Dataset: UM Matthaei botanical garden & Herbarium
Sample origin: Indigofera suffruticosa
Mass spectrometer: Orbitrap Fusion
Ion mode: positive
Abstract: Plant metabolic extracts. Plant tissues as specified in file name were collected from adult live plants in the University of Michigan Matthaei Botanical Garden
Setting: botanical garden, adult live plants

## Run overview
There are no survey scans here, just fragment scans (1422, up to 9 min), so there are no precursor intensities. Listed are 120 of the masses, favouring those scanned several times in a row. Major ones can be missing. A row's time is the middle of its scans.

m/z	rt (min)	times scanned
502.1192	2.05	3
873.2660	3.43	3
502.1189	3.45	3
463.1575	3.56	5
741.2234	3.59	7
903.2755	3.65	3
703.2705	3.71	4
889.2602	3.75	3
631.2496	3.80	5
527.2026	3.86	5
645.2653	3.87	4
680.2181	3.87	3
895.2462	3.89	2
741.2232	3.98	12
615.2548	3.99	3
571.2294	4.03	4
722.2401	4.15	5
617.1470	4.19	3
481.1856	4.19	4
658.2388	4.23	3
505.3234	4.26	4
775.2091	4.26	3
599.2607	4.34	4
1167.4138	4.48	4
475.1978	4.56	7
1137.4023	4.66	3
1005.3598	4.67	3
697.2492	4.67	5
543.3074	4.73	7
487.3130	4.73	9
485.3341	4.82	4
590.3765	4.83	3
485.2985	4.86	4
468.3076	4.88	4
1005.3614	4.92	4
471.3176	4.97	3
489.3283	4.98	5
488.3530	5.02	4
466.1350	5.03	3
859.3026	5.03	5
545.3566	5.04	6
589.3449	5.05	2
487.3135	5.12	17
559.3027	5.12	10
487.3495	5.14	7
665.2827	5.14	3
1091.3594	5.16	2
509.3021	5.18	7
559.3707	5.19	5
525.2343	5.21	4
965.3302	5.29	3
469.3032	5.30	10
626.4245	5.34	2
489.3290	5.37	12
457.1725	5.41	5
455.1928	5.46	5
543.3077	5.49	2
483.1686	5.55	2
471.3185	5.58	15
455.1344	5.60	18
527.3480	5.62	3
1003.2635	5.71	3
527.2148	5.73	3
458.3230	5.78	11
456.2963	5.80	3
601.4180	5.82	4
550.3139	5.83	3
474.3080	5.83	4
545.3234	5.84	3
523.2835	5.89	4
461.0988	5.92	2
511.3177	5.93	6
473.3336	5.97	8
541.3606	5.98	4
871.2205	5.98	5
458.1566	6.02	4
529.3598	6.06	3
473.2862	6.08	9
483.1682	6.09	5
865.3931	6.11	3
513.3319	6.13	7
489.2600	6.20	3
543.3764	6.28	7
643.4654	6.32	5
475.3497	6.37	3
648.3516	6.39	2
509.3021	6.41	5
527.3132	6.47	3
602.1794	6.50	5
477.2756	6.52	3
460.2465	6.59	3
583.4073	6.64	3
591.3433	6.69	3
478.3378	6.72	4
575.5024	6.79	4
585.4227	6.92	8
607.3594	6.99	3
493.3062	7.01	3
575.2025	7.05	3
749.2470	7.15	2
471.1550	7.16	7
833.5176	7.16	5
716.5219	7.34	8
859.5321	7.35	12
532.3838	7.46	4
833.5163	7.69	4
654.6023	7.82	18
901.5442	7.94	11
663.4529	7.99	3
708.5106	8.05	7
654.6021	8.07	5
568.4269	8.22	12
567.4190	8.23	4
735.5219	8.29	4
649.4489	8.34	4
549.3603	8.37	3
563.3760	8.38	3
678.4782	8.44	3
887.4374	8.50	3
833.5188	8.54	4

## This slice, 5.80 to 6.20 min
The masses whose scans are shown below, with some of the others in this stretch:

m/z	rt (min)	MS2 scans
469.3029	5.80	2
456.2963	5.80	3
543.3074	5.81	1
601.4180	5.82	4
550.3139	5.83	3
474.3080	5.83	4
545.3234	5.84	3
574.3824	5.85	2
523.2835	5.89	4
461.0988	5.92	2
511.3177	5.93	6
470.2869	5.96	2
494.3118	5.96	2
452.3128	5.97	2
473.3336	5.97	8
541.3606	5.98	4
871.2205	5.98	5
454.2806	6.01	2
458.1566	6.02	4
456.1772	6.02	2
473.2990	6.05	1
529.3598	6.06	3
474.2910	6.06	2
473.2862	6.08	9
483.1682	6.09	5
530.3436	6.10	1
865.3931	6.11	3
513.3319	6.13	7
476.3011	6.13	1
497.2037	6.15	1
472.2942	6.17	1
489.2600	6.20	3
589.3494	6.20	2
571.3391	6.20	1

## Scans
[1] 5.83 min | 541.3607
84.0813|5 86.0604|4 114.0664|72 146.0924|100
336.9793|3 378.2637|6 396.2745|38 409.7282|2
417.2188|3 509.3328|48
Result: Small ions: 146.0924 C5H12N3O2+. Candidate ion formulas, none certain: C27H49N4O7+, score 0.09.

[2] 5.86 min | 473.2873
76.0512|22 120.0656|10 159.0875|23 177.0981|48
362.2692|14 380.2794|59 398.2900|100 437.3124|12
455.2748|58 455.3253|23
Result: Precursor loses HCl to 437.3124. Small ions: 120.0656 C4H10NO3+.

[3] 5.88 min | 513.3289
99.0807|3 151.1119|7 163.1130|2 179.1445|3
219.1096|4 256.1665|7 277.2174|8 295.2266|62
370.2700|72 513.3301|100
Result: Small ions: 151.1119 C10H15O+. Candidate ion formulas, none certain: C25H45N4O7+, score 0.10.

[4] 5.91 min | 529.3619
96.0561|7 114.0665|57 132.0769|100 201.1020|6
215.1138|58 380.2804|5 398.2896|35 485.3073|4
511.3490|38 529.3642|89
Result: Candidate ion formulas, none certain: C26H49N4O7+, score 0.11.

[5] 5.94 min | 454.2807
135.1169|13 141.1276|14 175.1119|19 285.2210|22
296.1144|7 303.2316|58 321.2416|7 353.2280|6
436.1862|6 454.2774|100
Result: Candidate ion formulas, none certain: C24H40NO7+, score 0.76. If C24H40NO7+: peaks explained: 321.2416 C20H33O3+, 303.2316 C20H31O2+, 296.1144 C14H18NO6+, 285.2210 C20H29O+, 175.1119 C12H15O+, 141.1276 C9H17O+, 135.1169 C10H15+.

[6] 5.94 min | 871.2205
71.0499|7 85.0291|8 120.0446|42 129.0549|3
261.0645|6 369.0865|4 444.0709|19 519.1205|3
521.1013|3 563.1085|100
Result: Small ions: 85.0291 C4H5O2+, 71.0499 C4H7O+.

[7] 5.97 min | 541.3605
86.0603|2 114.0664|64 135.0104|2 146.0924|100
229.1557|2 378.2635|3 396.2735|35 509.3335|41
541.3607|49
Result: Precursor loses CH4O to 509.3335. Small ions: 146.0924 C5H12N3O2+. Candidate ion formulas, none certain: C27H49N4O7+, score 0.18.

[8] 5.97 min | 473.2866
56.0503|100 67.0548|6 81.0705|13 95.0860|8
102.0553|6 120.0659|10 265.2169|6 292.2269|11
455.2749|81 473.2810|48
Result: Precursor loses H2O to 455.2749. Candidate ion formulas, none certain: C23H41N2O8+, score 0.55. If right, neutral C23H40N2O8, [M+H]+. If C23H41N2O8+: fragments: 455.2749 C23H39N2O7+, 292.2269 C18H30NO2+, 265.2169 C17H29O2+, 120.0659 C4H10NO3+, 102.0553 C4H8NO2+, 95.0860 C7H11+, 81.0705 C6H9+, 67.0548 C5H7+, 56.0503 C3H6N+.

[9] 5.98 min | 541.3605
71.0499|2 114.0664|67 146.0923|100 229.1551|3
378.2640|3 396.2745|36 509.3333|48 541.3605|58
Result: Precursor loses CH4O to 509.3333. Small ions: 146.0923 C5H12N3O2+. Candidate ion formulas, none certain: C27H49N4O7+, score 0.16.

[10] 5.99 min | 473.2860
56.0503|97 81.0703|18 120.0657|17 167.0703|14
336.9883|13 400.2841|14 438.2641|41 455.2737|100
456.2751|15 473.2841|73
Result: Small ions: 120.0657 C4H10NO3+, 81.0703 C6H9+, 56.0503 C3H6N+.

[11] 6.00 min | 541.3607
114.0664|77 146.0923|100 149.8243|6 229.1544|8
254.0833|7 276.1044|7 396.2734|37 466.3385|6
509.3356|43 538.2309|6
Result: Precursor loses CH4O to 509.3356. Small ions: 146.0923 C5H12N3O2+.

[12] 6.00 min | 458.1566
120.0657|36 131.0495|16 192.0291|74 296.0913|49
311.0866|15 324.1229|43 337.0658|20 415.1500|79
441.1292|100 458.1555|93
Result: Tentative composition C22H24N3O8+.
Peak assignments: 458.1555 C22H24N3O8+ (precursor); 441.1292 C22H21N2O8+ loss of NH3; 415.1500 C21H23N2O7+ loss of HNCO; 337.0658 C14H13N2O8+ loss of C8H11N; 324.1229 C19H18NO4+ loss of C3H6N2O4; 311.0866 C13H15N2O7+ loss of C9H9NO; 296.0913 C17H14NO4+ loss of C5H10N2O4; 192.0291 C9H6NO4+; 131.0495 C9H7O+; 120.0657 C4H10NO3+

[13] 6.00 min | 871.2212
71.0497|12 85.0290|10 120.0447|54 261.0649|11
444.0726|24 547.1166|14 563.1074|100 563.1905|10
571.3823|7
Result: Precursor loses C12H20O10 to 547.1166. Small ions: 85.0290 C4H5O2+, 71.0497 C4H7O+.

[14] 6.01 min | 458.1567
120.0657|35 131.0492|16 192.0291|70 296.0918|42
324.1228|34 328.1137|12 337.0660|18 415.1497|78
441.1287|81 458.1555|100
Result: Tentative composition C22H24N3O8+.
Peak assignments: 458.1555 C22H24N3O8+ (precursor); 441.1287 C22H21N2O8+ loss of NH3; 415.1497 C21H23N2O7+ loss of HNCO; 337.0660 C14H13N2O8+ loss of C8H11N; 328.1137 C13H18N3O7+ loss of C9H6O; 324.1228 C19H18NO4+ loss of C3H6N2O4; 296.0918 C17H14NO4+ loss of C5H10N2O4; 192.0291 C9H6NO4+; 131.0492 C9H7O+; 120.0657 C4H10NO3+

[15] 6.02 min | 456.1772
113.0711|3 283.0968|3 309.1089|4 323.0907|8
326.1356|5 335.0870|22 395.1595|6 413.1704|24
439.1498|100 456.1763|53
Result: Ion C23H26N3O7+, likely [M+H]+ of C23H25N3O7; structure open.
Peak assignments: 456.1763 C23H26N3O7+ (precursor); 439.1498 C23H23N2O7+ loss of NH3; 413.1704 C22H25N2O6+ loss of HNCO; 395.1595 C22H23N2O5+ loss of CH3NO2; 335.0870 C15H15N2O7+ loss of C8H11N; 326.1356 C14H20N3O6+ loss of C9H6O; 323.0907 C19H15O5+ loss of C4H11N3O2; 309.1089 C14H17N2O6+ loss of C9H9NO
Candidates for C23H25N3O7 [M+H]+, with the chance of each: 0.09 NC(=O)NCCCC(NC(=O)COc1ccc2c(c1)OC(c1ccccc1)CC2=O)C(=O)O (in silico); 0.03 NC(=O)NCCCC(NC(=O)COc1ccc2c(c1)C(=O)CC(c1ccccc1)O2)C(=O)O (in silico); 0.88 none of these

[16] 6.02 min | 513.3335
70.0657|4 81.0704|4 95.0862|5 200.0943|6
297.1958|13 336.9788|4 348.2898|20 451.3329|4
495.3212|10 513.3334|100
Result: Tentative composition C30H45N2O5+.
Peak assignments: 513.3334 C30H45N2O5+ (precursor); 495.3212 C30H43N2O4+ loss of H2O; 451.3329 C29H43N2O2+ loss of CH2O3; 348.2898 C22H38NO2+ loss of C8H7NO3; 297.1958 C19H25N2O+; 200.0943 C12H12N2O+•; 95.0862 C7H11+; 81.0704 C6H9+; 70.0657 C4H8N+

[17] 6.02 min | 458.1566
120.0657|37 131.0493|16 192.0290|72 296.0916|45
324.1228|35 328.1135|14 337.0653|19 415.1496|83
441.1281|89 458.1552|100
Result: Tentative composition C22H24N3O8+.
Peak assignments: 458.1552 C22H24N3O8+ (precursor); 441.1281 C22H21N2O8+ loss of NH3; 415.1496 C21H23N2O7+ loss of HNCO; 337.0653 C14H13N2O8+ loss of C8H11N; 328.1135 C13H18N3O7+ loss of C9H6O; 324.1228 C19H18NO4+ loss of C3H6N2O4; 296.0916 C17H14NO4+ loss of C5H10N2O4; 192.0290 C9H6NO4+; 131.0493 C9H7O+; 120.0657 C4H10NO3+

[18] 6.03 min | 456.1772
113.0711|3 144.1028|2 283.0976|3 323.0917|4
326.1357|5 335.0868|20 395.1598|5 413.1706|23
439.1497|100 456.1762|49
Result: Ion C23H26N3O7+, likely [M+H]+ of C23H25N3O7; structure open.
Peak assignments: 456.1762 C23H26N3O7+ (precursor); 439.1497 C23H23N2O7+ loss of NH3; 413.1706 C22H25N2O6+ loss of HNCO; 395.1598 C22H23N2O5+ loss of CH3NO2; 335.0868 C15H15N2O7+ loss of C8H11N; 326.1357 C14H20N3O6+ loss of C9H6O
Candidates for C23H25N3O7 [M+H]+, with the chance of each: 0.09 NC(=O)NCCCC(NC(=O)COc1ccc2c(c1)OC(c1ccccc1)CC2=O)C(=O)O (in silico); 0.03 NC(=O)NCCCC(NC(=O)COc1ccc2c(c1)C(=O)CC(c1ccccc1)O2)C(=O)O (in silico); 0.88 none of these

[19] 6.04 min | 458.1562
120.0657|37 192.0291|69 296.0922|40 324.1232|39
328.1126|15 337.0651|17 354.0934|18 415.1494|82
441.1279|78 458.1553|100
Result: Tentative composition C22H24N3O8+.
Peak assignments: 458.1553 C22H24N3O8+ (precursor); 441.1279 C22H21N2O8+ loss of NH3; 415.1494 C21H23N2O7+ loss of HNCO; 354.0934 C14H16N3O8+ loss of C8H8; 337.0651 C14H13N2O8+ loss of C8H11N; 328.1126 C13H18N3O7+ loss of C9H6O; 324.1232 C19H18NO4+ loss of C3H6N2O4; 296.0922 C17H14NO4+ loss of C5H10N2O4; 192.0291 C9H6NO4+; 120.0657 C4H10NO3+

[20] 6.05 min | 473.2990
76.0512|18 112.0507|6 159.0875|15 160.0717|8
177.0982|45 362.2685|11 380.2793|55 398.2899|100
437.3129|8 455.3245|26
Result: Tentative composition C27H41N2O5+. This scan alone may not settle the call.

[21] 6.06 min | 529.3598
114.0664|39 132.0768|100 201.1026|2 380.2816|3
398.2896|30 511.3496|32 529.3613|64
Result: Precursor loses H2O to 511.3496. Candidate ion formulas, none certain: C26H49N4O7+, score 0.64. If right, neutral C26H48N4O7, [M+H]+. If C26H49N4O7+: fragments: 511.3496 C26H47N4O6+, 398.2896 C22H40NO5+, 132.0768 C4H10N3O2+, 114.0664 C4H8N3O+.

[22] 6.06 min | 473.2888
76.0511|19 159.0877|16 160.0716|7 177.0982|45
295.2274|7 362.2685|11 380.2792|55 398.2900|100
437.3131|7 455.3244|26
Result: Tentative composition C28H41O6+. This scan alone may not settle the call.

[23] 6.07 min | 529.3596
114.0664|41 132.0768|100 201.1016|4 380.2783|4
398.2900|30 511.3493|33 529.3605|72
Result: Precursor loses H2O to 511.3493. Candidate ion formulas, none certain: C26H49N4O7+, score 0.61. If right, neutral C26H48N4O7, [M+H]+. If C26H49N4O7+: fragments: 511.3493 C26H47N4O6+, 398.2900 C22H40NO5+, 132.0768 C4H10N3O2+, 114.0664 C4H8N3O+.

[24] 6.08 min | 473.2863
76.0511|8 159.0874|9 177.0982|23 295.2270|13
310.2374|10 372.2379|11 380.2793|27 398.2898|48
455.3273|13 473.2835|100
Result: No confident match or formula.

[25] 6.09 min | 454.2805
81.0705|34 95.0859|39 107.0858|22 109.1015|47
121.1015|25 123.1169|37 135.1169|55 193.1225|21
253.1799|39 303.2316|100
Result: Tentative composition C24H40NO7+.
Peak assignments: 303.2316 C20H31O2+ loss of C4H9NO5; 253.1799 C15H25O3+; 193.1225 C12H17O2+; 135.1169 C10H15+; 123.1169 C9H15+; 121.1015 C9H13+; 109.1015 C8H13+; 107.0858 C8H11+; 95.0859 C7H11+; 81.0705 C6H9+

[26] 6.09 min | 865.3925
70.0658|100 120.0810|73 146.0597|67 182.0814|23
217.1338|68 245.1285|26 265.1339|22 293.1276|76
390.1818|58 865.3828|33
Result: Small ions: 120.0810 C8H10N+, 70.0658 C4H8N+. Possible markers: 120.0810 (phenylalanine immonium), 70.0658 (proline immonium).

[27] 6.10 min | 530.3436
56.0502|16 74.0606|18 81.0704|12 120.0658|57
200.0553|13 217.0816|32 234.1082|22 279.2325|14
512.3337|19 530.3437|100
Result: Tentative composition C26H48N3O8+.
Peak assignments: 530.3437 C26H48N3O8+ (precursor); 512.3337 C26H46N3O7+ loss of H2O; 279.2325 C18H31O2+; 234.1082 C8H16N3O5+; 217.0816 C8H13N2O5+; 200.0553 C8H10NO5+; 120.0658 C4H10NO3+; 81.0704 C6H9+; 74.0606 C3H8NO+; 56.0502 C3H6N+

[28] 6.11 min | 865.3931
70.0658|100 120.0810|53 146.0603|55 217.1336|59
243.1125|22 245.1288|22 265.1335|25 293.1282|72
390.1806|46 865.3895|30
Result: Small ions: 120.0810 C8H10N+, 70.0658 C4H8N+. Possible markers: 120.0810 (phenylalanine immonium), 70.0658 (proline immonium).

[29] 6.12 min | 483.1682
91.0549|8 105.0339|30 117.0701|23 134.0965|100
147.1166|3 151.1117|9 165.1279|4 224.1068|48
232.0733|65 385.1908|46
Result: Ion C25H28N2O6P+, likely [M+H]+ of C25H27N2O6P; structure open. Class: Carboxylic acids and derivatives.
Peak assignments: 385.1908 C25H25N2O2+ loss of H3PO4; 232.0733 C9H15NO4P+; 224.1068 C15H14NO+; 151.1117 C10H15O+; 134.0965 C9H12N+; 117.0701 C9H9+; 105.0339 C7H5O+; 91.0549 C7H7+
Candidates for C25H27N2O6P [M+H]+, with the chance of each: 0.23 O=C(NC(Cc1ccccc1)C(=O)NC(COP(=O)(O)O)Cc1ccccc1)c1ccccc1 (in silico); 0.77 none of these

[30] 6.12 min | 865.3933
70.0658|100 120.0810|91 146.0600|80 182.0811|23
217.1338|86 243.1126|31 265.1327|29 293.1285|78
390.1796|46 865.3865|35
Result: Small ions: 120.0810 C8H10N+, 70.0658 C4H8N+. Possible markers: 120.0810 (phenylalanine immonium), 70.0658 (proline immonium).

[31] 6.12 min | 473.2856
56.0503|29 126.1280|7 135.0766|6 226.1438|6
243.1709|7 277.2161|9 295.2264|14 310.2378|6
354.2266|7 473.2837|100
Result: Small ions: 126.1280 C8H16N+, 56.0503 C3H6N+. Candidate ion formulas, none certain: C23H41N2O8+, score 0.39.

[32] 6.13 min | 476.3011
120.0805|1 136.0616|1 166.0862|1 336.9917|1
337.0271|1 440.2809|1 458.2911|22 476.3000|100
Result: Tentative composition C27H42NO6+.
Peak assignments: 476.3000 C27H42NO6+ (precursor); 458.2911 C27H40NO5+ loss of H2O; 440.2809 C27H38NO4+ loss of 2 H2O; 166.0862 C9H12NO2+

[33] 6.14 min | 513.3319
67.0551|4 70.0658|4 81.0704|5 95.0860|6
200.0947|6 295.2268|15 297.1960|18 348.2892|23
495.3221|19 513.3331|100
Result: Tentative composition C30H45N2O5+.
Peak assignments: 513.3331 C30H45N2O5+ (precursor); 495.3221 C30H43N2O4+ loss of H2O; 348.2892 C22H38NO2+ loss of C8H7NO3; 297.1960 C19H25N2O+; 295.2268 C18H31O3+; 200.0947 C12H12N2O+•; 95.0860 C7H11+; 81.0704 C6H9+; 70.0658 C4H8N+; 67.0551 C5H7+

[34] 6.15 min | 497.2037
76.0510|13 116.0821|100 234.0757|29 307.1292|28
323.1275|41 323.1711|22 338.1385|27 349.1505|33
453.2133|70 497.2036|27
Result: Precursor loses CO2 to 453.2133.

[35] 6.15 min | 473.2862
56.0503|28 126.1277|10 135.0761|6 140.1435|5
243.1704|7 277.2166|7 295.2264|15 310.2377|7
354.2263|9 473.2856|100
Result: Candidate ion formulas, none certain: C23H41N2O8+, score 0.65. If right, neutral C23H40N2O8, [M+H]+. If C23H41N2O8+: peaks explained: 354.2263 C19H32NO5+, 310.2377 C18H32NO3+, 295.2264 C18H31O3+, 277.2166 C18H29O2+, 243.1704 C12H23N2O3+, 140.1435 C9H18N+, 135.0761 C4H11N2O3+, 126.1277 C8H16N+, 56.0503 C3H6N+.

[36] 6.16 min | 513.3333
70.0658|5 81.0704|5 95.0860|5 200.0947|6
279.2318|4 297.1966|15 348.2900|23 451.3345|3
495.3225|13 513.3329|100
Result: Tentative composition C30H45N2O5+.
Peak assignments: 513.3329 C30H45N2O5+ (precursor); 495.3225 C30H43N2O4+ loss of H2O; 451.3345 C29H43N2O2+ loss of CH2O3; 348.2900 C22H38NO2+ loss of C8H7NO3; 297.1966 C19H25N2O+; 279.2318 C18H31O2+; 200.0947 C12H12N2O+•; 95.0860 C7H11+; 81.0704 C6H9+; 70.0658 C4H8N+

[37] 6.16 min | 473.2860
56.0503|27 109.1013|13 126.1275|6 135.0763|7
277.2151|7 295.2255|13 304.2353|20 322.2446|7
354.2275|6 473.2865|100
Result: Small ions: 126.1275 C8H16N+, 109.1013 C8H13+, 56.0503 C3H6N+. Candidate ion formulas, none certain: C23H41N2O8+, score 0.29.

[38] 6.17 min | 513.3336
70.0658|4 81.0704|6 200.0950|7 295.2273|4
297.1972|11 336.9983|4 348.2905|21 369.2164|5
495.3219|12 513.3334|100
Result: Tentative composition C30H45N2O5+.
Peak assignments: 513.3334 C30H45N2O5+ (precursor); 495.3219 C30H43N2O4+ loss of H2O; 369.2164 C22H29N2O3+ loss of C8H16O2; 348.2905 C22H38NO2+ loss of C8H7NO3; 297.1972 C19H25N2O+; 295.2273 C18H31O3+; 200.0950 C12H12N2O+•; 81.0704 C6H9+; 70.0658 C4H8N+

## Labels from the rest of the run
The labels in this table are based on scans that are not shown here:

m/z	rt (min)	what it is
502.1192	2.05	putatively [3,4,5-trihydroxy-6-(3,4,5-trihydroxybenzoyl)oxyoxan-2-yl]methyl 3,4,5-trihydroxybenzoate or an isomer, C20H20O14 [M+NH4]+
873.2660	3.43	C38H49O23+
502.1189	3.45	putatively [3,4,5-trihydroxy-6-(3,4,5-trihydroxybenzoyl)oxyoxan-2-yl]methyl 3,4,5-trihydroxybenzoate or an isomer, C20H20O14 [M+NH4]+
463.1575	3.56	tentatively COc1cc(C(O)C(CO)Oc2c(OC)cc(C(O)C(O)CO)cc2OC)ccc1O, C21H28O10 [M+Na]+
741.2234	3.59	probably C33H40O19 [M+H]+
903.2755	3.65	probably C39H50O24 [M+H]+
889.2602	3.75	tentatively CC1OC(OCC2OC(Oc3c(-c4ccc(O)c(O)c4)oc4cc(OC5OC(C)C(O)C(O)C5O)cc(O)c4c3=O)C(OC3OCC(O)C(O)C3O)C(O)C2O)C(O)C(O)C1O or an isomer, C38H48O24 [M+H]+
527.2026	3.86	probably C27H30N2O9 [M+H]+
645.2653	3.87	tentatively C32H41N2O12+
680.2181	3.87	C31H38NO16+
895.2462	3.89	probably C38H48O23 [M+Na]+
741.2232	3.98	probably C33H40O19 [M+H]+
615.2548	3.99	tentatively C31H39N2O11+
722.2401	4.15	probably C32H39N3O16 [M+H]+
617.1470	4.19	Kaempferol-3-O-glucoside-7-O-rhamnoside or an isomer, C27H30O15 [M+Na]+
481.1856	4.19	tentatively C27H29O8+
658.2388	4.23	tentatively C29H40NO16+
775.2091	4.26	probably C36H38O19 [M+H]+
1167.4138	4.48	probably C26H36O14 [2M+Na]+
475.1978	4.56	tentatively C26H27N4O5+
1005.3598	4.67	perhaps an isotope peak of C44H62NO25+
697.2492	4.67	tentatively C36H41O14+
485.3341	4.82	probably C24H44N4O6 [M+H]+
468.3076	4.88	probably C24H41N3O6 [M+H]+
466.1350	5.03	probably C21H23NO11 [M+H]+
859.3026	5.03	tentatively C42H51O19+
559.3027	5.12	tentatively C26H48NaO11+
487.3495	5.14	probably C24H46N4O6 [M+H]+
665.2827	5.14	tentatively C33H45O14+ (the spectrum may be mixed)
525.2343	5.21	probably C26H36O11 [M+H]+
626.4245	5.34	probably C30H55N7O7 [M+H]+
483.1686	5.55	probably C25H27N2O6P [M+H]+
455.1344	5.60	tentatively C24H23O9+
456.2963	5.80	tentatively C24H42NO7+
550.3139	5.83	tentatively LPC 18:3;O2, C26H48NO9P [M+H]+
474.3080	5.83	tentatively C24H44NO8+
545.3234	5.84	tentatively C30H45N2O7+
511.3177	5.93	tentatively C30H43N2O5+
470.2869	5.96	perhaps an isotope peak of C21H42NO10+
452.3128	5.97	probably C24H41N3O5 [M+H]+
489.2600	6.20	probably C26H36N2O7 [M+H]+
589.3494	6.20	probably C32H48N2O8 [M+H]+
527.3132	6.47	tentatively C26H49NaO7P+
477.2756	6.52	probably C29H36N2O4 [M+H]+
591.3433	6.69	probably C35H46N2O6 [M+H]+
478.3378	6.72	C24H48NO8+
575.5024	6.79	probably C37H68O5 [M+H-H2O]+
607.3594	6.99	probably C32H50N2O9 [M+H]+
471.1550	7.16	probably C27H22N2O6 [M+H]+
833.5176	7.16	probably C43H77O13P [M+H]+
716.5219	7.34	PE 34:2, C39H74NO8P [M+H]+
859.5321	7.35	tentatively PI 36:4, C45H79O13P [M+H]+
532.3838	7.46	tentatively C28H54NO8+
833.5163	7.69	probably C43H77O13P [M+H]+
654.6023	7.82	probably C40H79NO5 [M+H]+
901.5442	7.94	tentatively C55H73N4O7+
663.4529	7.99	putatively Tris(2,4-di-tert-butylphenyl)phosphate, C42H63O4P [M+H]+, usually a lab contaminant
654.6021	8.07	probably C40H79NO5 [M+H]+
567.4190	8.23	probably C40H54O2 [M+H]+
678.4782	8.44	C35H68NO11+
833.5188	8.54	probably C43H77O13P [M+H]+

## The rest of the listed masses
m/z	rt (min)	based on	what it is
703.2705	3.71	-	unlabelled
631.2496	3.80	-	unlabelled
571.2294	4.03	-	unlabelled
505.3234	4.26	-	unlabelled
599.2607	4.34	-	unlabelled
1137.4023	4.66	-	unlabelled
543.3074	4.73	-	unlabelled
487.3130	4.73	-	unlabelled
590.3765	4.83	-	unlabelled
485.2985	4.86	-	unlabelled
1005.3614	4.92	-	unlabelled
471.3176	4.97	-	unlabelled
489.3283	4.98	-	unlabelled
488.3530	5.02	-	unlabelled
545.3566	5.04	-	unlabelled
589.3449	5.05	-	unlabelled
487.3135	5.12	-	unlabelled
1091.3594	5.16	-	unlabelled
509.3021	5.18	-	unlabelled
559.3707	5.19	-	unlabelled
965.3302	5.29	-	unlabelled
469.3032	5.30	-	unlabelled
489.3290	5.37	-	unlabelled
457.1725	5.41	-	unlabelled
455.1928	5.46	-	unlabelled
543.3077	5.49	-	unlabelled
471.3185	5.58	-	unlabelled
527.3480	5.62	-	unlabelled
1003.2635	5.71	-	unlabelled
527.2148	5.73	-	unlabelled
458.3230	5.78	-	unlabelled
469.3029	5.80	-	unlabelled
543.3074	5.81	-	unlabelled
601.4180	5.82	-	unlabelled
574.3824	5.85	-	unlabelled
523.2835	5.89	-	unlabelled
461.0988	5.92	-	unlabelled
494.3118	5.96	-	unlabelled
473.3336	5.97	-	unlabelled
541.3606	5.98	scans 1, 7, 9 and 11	unlabelled
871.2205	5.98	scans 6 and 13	unlabelled
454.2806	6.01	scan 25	tentatively C24H40NO7+
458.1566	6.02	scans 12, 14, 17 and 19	tentatively C22H24N3O8+
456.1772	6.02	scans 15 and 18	probably C23H25N3O7 [M+H]+
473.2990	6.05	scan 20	tentatively C27H41N2O5+
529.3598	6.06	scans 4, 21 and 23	unlabelled
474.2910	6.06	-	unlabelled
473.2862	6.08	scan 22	tentatively C28H41O6+
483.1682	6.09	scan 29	probably C25H27N2O6P [M+H]+
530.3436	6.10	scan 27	tentatively C26H48N3O8+
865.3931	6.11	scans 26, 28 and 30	unlabelled
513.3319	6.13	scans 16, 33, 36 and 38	tentatively C30H45N2O5+
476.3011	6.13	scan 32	tentatively C27H42NO6+
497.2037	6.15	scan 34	unlabelled
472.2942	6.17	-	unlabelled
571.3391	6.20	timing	probably [M+H-H2O]+ of the molecule that gives 589.3494 (C32H48N2O8)
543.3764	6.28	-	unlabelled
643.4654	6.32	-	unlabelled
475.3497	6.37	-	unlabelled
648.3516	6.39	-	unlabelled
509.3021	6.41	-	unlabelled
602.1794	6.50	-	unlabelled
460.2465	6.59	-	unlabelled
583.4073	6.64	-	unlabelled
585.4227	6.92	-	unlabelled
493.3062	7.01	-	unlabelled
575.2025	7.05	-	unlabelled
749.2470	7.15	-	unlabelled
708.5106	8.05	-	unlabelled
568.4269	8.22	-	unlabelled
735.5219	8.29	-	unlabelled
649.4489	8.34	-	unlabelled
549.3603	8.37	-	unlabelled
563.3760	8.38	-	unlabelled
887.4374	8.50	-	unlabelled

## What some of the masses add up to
- At 6.20 min, 2 masses probably come from one molecule, C32H48N2O8: 589.3494 [M+H]+ and 571.3391 [M+H-H2O]+.